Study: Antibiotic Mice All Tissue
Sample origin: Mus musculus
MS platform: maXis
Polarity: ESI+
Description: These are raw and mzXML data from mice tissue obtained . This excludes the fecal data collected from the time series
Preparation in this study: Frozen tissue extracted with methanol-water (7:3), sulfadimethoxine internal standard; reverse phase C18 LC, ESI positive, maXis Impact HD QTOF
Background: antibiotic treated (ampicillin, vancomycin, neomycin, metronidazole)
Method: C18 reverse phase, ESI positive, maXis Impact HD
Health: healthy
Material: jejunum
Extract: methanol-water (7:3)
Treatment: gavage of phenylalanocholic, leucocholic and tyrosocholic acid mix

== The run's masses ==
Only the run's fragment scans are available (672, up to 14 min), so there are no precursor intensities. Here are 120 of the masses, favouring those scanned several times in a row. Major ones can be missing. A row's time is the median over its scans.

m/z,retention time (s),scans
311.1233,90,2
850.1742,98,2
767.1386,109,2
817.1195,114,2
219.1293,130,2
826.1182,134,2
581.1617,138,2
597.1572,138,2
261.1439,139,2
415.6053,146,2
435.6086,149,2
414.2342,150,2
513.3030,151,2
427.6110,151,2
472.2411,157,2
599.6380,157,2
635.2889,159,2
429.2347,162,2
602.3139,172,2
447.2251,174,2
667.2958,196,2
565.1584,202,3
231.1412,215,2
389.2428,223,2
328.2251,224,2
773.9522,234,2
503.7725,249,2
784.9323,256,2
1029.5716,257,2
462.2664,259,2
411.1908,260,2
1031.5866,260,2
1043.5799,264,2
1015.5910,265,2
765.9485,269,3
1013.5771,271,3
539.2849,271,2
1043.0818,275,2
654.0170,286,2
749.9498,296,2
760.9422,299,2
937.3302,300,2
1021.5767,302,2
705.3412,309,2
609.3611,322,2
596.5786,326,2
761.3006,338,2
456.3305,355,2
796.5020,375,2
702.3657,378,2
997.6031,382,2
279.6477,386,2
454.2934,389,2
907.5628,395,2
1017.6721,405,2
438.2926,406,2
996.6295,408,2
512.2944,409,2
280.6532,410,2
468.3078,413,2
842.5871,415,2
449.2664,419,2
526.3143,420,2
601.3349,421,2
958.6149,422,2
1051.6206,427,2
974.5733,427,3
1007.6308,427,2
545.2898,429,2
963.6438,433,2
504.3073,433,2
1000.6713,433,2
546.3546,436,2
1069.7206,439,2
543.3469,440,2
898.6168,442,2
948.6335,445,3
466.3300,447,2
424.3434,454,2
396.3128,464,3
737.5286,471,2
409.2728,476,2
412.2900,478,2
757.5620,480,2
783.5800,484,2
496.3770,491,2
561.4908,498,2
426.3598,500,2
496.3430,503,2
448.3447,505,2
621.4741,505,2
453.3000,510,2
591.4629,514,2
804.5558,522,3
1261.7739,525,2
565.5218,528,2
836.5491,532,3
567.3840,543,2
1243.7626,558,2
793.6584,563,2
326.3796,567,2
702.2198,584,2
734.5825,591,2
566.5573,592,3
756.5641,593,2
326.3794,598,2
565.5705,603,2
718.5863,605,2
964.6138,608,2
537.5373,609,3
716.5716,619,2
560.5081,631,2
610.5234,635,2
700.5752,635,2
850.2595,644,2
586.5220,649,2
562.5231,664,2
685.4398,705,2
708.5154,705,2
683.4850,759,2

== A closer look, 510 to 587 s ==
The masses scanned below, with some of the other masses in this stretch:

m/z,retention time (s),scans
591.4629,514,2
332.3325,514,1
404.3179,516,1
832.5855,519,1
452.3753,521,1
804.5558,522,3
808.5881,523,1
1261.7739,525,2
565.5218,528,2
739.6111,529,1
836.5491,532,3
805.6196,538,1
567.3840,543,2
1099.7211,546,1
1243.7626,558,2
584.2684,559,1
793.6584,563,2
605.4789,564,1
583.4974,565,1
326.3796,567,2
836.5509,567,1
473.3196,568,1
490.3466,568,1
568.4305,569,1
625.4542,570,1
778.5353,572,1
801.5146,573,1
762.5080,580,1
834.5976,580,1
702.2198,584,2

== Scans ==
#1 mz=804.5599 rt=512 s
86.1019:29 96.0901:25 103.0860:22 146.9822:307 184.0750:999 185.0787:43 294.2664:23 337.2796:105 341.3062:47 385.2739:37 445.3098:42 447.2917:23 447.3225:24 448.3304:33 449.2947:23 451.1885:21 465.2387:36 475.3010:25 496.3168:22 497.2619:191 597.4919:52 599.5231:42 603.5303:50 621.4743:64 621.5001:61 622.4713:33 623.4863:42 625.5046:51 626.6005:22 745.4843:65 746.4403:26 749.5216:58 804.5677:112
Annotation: C46H79NO8P+; most likely C46H78NO8P as [M+H]+. No structure assigned. (p = 0.76). Likely class: Glycerophospholipids.
Peaks:
  146.9822 C4H4O4P+
  341.3062 C21H41O3+
  445.3098 C24H46O5P+
  497.2619 C26H42O7P+
  597.4919 C39H65O4+
  745.4843 C43H70O8P+ loss of C3H9N

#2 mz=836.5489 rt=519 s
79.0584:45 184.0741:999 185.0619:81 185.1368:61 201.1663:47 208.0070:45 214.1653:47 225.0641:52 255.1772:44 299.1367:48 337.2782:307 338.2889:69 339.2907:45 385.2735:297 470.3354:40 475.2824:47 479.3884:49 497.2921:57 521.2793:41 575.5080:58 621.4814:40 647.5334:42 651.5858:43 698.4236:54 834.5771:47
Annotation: Likely the lipid PS 40:6 (C46H78NO10P, [M+H]+). (p = 0.90).
Peaks:
  339.2907 C21H39O3+
  475.2824 C24H44O7P+
  575.5080 C37H67O4+

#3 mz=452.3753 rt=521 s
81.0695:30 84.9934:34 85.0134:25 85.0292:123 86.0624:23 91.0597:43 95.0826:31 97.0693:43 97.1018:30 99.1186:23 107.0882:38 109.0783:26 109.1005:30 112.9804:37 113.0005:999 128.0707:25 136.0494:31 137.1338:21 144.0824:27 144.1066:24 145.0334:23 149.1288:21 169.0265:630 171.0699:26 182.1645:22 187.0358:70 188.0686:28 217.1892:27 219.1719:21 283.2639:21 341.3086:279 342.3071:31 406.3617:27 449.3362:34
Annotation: Ion formula C27H50NO4+; adduct and structure open. A better scan would help confirm this. Much of the strong signal is not assigned to this ion.

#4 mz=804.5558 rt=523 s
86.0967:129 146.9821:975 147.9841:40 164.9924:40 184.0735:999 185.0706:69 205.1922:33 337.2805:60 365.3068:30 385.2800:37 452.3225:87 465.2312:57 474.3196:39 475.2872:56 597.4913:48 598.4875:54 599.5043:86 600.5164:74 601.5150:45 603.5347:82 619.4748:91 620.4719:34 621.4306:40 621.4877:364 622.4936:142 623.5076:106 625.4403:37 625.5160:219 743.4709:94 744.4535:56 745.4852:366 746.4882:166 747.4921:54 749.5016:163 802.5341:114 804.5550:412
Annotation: Ion formula C44H80NNaO8P+; adduct and structure open. (p = 0.98). Likely class: Glycerophospholipids.
Peaks:
  86.0967 C5H12N+
  745.4852 C41H71NaO8P+ loss of C3H9N
  749.5016 C41H75NaO8P+ loss of C3H5N
  804.5550 precursor

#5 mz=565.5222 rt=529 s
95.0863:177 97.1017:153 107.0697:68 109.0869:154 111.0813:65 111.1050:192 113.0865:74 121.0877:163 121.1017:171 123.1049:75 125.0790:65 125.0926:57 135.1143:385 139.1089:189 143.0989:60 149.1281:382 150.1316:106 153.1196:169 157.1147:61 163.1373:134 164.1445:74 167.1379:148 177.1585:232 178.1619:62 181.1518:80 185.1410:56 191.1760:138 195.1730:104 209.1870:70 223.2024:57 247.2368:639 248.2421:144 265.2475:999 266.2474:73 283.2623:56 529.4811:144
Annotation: Tentative composition C36H69O4+. Much of the strong signal is not assigned to this ion.

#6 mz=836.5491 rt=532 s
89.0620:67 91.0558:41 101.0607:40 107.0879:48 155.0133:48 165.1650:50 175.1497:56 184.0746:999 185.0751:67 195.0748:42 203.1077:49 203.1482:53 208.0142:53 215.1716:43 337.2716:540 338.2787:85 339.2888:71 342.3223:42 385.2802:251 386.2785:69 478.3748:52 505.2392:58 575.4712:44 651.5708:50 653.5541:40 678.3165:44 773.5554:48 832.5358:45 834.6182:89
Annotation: Lipid PS 40:6 (C46H78NO10P, [M+H]+); chains and positions are not fixed. (p = 0.92).
Peaks:
  91.0558 C7H7+
  101.0607 C5H9O2+
  165.1650 C12H21+
  175.1497 C13H19+
  203.1077 C13H15O2+
  208.0142 C9H7NO3P+
  337.2716 C21H37O3+
  338.2787 C17H41NO3P+
  339.2888 C21H39O3+
  386.2785 C21H41NO3P+
  651.5708 C44H75O3+ loss of C2H4NO7P
  653.5541 C43H73O4+ loss of C3H6NO6P

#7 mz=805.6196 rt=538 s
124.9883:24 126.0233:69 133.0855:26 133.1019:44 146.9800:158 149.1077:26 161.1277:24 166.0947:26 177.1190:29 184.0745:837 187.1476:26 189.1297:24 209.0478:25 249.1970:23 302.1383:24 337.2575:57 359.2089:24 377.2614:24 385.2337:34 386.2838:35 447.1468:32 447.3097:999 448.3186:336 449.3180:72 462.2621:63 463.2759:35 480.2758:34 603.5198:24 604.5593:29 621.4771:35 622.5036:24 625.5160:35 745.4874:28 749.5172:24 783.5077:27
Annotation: Tentative composition C47H86N2O6P+. (p = 0.59).
Peaks:
  133.1019 C10H13+
  448.3186 C23H47NO5P+

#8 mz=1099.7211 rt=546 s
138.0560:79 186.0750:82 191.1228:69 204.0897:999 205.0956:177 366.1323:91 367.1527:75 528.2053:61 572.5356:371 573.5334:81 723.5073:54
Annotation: Tentative composition C54H103N2O20+. (p = 0.61).
Peaks:
  138.0560 C7H8NO2+
  186.0750 C8H12NO4+
  366.1323 C21H20NO5+
  723.5073 C36H71N2O12+

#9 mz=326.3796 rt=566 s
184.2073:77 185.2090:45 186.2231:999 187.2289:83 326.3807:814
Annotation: Tentatively Didecyl-dimethylammonium, CCCCCCCCCC[N+](C)(C)CCCCCCCCCC or a related isomer (C22H48N, [M]+). A better scan would help confirm this. (p = 0.60).
Peaks:
  184.2073 C12H26N+ loss of C10H22
  186.2231 C12H28N+ loss of C10H20
  326.3807 precursor

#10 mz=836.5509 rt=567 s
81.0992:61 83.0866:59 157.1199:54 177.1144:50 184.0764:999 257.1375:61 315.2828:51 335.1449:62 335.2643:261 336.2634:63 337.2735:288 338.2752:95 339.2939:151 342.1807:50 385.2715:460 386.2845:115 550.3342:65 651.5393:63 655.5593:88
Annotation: Lipid PS 40:6 (C46H78NO10P, [M+H]+); chains and positions are not fixed. (p = 0.92).
Peaks:
  83.0866 C6H11+
  184.0764 C12H10NO+
  257.1375 C13H21O5+
  336.2634 C17H39NO3P+
  337.2735 C21H37O3+
  342.1807 C17H29NO4P+

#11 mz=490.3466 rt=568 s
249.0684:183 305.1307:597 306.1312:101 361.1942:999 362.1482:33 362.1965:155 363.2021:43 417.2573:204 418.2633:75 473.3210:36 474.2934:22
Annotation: Tentative composition C29H49NO3P+. (p = 0.52).
Chance of each structure for C29H45O3P [M+NH4]+:
  24% CC(C)(C)c1ccc(OP(C)(=O)Oc2ccc(C(C)(C)C)cc2C(C)(C)C)c(C(C)(C)C)c1
  7% bis(2,4-ditert-butylphenyl) methyl phosphite, COP(Oc1ccc(C(C)(C)C)cc1C(C)(C)C)Oc1ccc(C(C)(C)C)cc1C(C)(C)C
  69% something else
Peaks:
  305.1307 C17H22O3P+ loss of C12H27N
  361.1942 C21H30O3P+ loss of C8H19N
  417.2573 C25H38O3P+ loss of C4H11N

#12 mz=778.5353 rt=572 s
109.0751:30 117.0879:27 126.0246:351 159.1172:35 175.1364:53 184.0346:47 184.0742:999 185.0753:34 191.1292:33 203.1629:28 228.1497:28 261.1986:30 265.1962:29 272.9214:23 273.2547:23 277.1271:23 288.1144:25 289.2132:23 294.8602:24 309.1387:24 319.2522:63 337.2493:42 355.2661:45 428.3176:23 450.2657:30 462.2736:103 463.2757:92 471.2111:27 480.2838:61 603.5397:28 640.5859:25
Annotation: C44H77NO8P+; most likely C44H76NO8P as [M+H]+. No structure assigned. (p = 0.76).
Peaks:
  184.0346 C4H11NO5P+
  355.2661 C24H35O2+
  462.2736 C26H41NO4P+
  480.2838 C26H43NO5P+

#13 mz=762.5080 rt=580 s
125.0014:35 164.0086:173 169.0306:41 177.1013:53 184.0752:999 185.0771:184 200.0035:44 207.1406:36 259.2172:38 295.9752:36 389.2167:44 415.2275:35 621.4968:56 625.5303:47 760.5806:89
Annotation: Tentative composition C43H73NO8P+. A better scan would help confirm this. (p = 0.60).
Peaks:
  164.0086 C4H7NO4P+
  621.4968 C38H70O4P+ loss of C5H3NO4

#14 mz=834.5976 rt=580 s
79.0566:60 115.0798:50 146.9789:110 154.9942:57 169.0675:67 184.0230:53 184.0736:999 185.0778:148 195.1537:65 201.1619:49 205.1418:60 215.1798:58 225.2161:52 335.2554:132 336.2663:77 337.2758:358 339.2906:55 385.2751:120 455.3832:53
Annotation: Likely the lipid PC 40:6 (C48H84NO8P, [M+H]+). (p = 0.77).
Peaks:
  184.0230 C7H6NO5+
  201.1619 C15H21+
  205.1418 C10H21O4+
  215.1798 C16H23+
  335.2554 C21H35O3+
  339.2906 C21H39O3+

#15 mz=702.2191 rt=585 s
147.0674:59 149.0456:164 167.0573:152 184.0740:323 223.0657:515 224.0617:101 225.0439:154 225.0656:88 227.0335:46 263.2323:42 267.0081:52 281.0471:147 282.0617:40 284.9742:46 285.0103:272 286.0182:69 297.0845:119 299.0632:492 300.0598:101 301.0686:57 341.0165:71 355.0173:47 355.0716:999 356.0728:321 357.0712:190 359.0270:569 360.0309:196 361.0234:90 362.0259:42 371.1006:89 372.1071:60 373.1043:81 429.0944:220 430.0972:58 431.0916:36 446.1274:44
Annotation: Reads as siloxane background ion. (p = 0.95)

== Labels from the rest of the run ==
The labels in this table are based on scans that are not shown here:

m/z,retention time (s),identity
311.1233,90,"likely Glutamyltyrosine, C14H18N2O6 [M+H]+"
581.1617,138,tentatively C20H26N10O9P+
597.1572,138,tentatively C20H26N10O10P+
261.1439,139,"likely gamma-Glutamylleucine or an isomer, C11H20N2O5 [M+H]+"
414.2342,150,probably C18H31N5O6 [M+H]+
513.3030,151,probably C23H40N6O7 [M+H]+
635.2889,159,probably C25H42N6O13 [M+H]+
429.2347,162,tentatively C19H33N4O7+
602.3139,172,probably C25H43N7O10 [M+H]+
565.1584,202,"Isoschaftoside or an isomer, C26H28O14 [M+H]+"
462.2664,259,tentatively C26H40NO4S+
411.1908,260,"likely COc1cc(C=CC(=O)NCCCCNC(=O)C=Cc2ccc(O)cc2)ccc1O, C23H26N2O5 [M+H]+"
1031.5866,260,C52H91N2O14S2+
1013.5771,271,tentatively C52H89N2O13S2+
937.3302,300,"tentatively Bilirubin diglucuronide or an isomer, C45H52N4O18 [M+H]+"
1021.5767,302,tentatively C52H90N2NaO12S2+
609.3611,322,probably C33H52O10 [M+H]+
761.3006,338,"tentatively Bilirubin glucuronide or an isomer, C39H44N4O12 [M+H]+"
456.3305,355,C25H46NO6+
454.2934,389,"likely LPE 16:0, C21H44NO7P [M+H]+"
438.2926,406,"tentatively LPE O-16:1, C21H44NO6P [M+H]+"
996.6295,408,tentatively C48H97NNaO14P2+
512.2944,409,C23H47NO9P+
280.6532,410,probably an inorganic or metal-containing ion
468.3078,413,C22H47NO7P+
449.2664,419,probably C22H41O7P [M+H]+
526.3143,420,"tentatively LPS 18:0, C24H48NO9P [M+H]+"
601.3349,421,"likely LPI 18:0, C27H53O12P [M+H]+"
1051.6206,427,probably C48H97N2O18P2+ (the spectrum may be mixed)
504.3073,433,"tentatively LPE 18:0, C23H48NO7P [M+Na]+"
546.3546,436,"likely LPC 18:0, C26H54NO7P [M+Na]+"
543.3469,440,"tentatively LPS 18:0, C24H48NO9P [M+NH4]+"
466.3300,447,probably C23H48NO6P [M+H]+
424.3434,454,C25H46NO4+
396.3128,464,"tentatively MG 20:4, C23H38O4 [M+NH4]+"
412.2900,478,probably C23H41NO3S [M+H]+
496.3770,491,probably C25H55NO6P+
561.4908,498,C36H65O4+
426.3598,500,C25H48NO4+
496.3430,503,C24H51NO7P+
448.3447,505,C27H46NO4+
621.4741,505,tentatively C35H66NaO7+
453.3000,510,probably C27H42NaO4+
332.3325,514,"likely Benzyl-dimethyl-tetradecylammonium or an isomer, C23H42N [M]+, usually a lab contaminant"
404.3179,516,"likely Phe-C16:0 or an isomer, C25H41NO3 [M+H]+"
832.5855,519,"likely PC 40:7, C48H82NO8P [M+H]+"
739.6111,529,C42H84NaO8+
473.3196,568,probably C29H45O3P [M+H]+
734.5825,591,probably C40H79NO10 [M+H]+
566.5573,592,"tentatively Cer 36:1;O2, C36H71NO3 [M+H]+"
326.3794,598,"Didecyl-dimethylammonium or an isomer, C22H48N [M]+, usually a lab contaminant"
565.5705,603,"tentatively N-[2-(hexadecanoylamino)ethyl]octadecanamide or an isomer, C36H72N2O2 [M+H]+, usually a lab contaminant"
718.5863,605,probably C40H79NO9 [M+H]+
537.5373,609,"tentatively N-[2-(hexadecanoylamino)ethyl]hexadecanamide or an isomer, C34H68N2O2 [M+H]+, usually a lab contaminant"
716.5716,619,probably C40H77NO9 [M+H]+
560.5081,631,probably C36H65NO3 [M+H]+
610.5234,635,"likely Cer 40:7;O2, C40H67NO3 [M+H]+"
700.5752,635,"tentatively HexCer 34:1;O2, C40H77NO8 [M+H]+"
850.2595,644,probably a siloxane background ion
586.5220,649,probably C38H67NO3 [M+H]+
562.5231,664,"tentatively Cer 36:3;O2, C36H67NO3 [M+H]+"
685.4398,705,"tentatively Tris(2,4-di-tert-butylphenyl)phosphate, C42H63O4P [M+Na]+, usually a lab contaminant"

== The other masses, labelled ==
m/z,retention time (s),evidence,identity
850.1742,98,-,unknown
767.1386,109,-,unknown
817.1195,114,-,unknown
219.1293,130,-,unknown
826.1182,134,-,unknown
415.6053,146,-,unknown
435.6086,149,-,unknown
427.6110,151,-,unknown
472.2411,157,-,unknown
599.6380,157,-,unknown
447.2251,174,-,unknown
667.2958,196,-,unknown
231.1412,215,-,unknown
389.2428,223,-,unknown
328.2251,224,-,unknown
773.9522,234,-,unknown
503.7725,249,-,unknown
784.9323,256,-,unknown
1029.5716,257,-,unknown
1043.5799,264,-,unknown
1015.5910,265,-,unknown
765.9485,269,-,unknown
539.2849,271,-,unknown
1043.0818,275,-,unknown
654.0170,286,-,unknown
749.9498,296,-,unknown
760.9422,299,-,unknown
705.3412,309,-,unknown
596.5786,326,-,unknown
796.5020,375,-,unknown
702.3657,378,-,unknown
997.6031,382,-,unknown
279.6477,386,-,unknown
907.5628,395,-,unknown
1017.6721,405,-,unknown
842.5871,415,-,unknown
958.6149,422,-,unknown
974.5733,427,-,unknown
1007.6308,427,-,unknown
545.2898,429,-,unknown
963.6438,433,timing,probably [2M+H]+ of the molecule that gives 504.3073 (tentatively LPE 18:0)
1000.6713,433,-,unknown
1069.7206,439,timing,probably [2M+Na]+ of the molecule that gives 546.3546 (likely LPC 18:0)
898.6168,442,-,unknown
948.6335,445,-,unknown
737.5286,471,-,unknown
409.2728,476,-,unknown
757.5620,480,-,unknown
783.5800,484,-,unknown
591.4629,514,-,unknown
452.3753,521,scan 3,probably C27H50NO4+ (the spectrum may be mixed)
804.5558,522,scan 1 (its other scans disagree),probably C46H78NO8P [M+H]+
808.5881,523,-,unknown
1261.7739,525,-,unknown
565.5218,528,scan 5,tentatively C36H69O4+ (the spectrum may be mixed)
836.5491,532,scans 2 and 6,"likely PS 40:6, C46H78NO10P [M+H]+"
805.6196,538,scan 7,tentatively C47H86N2O6P+
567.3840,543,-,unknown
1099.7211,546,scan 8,tentatively C54H103N2O20+
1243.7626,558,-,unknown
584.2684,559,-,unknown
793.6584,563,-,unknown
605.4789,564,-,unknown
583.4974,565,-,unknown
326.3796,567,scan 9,"tentatively Didecyl-dimethylammonium or an isomer, C22H48N [M]+, usually a lab contaminant"
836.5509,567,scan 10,"PS 40:6, C46H78NO10P [M+H]+"
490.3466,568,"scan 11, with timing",probably [M+NH4]+ of the molecule that gives 473.3196 (C29H45O3P)
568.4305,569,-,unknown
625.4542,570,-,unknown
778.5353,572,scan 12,probably C44H76NO8P [M+H]+
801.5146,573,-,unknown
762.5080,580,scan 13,tentatively C43H73NO8P+
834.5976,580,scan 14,"likely PC 40:6, C48H84NO8P [M+H]+"
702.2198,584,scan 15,probably a siloxane background ion
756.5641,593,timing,probably [M+Na]+ of the molecule that gives 734.5825 (C40H79NO10)
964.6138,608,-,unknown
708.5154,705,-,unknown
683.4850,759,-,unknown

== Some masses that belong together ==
- At 433 s, 2 masses probably come from one molecule, tentatively LPE 18:0 (C23H48NO7P): 504.3073 [M+Na]+ and 963.6438 [2M+H]+.
- At 436 s, 2 masses probably come from one molecule, likely LPC 18:0 (C26H54NO7P): 546.3546 [M+Na]+ and 1069.7206 [2M+Na]+.
- At 568 s, 2 masses probably come from one molecule, C29H45O3P: 473.3196 [M+H]+ and 490.3466 [M+NH4]+.
- At 591 s, 2 masses probably come from one molecule, C40H79NO10: 734.5825 [M+H]+ and 756.5641 [M+Na]+.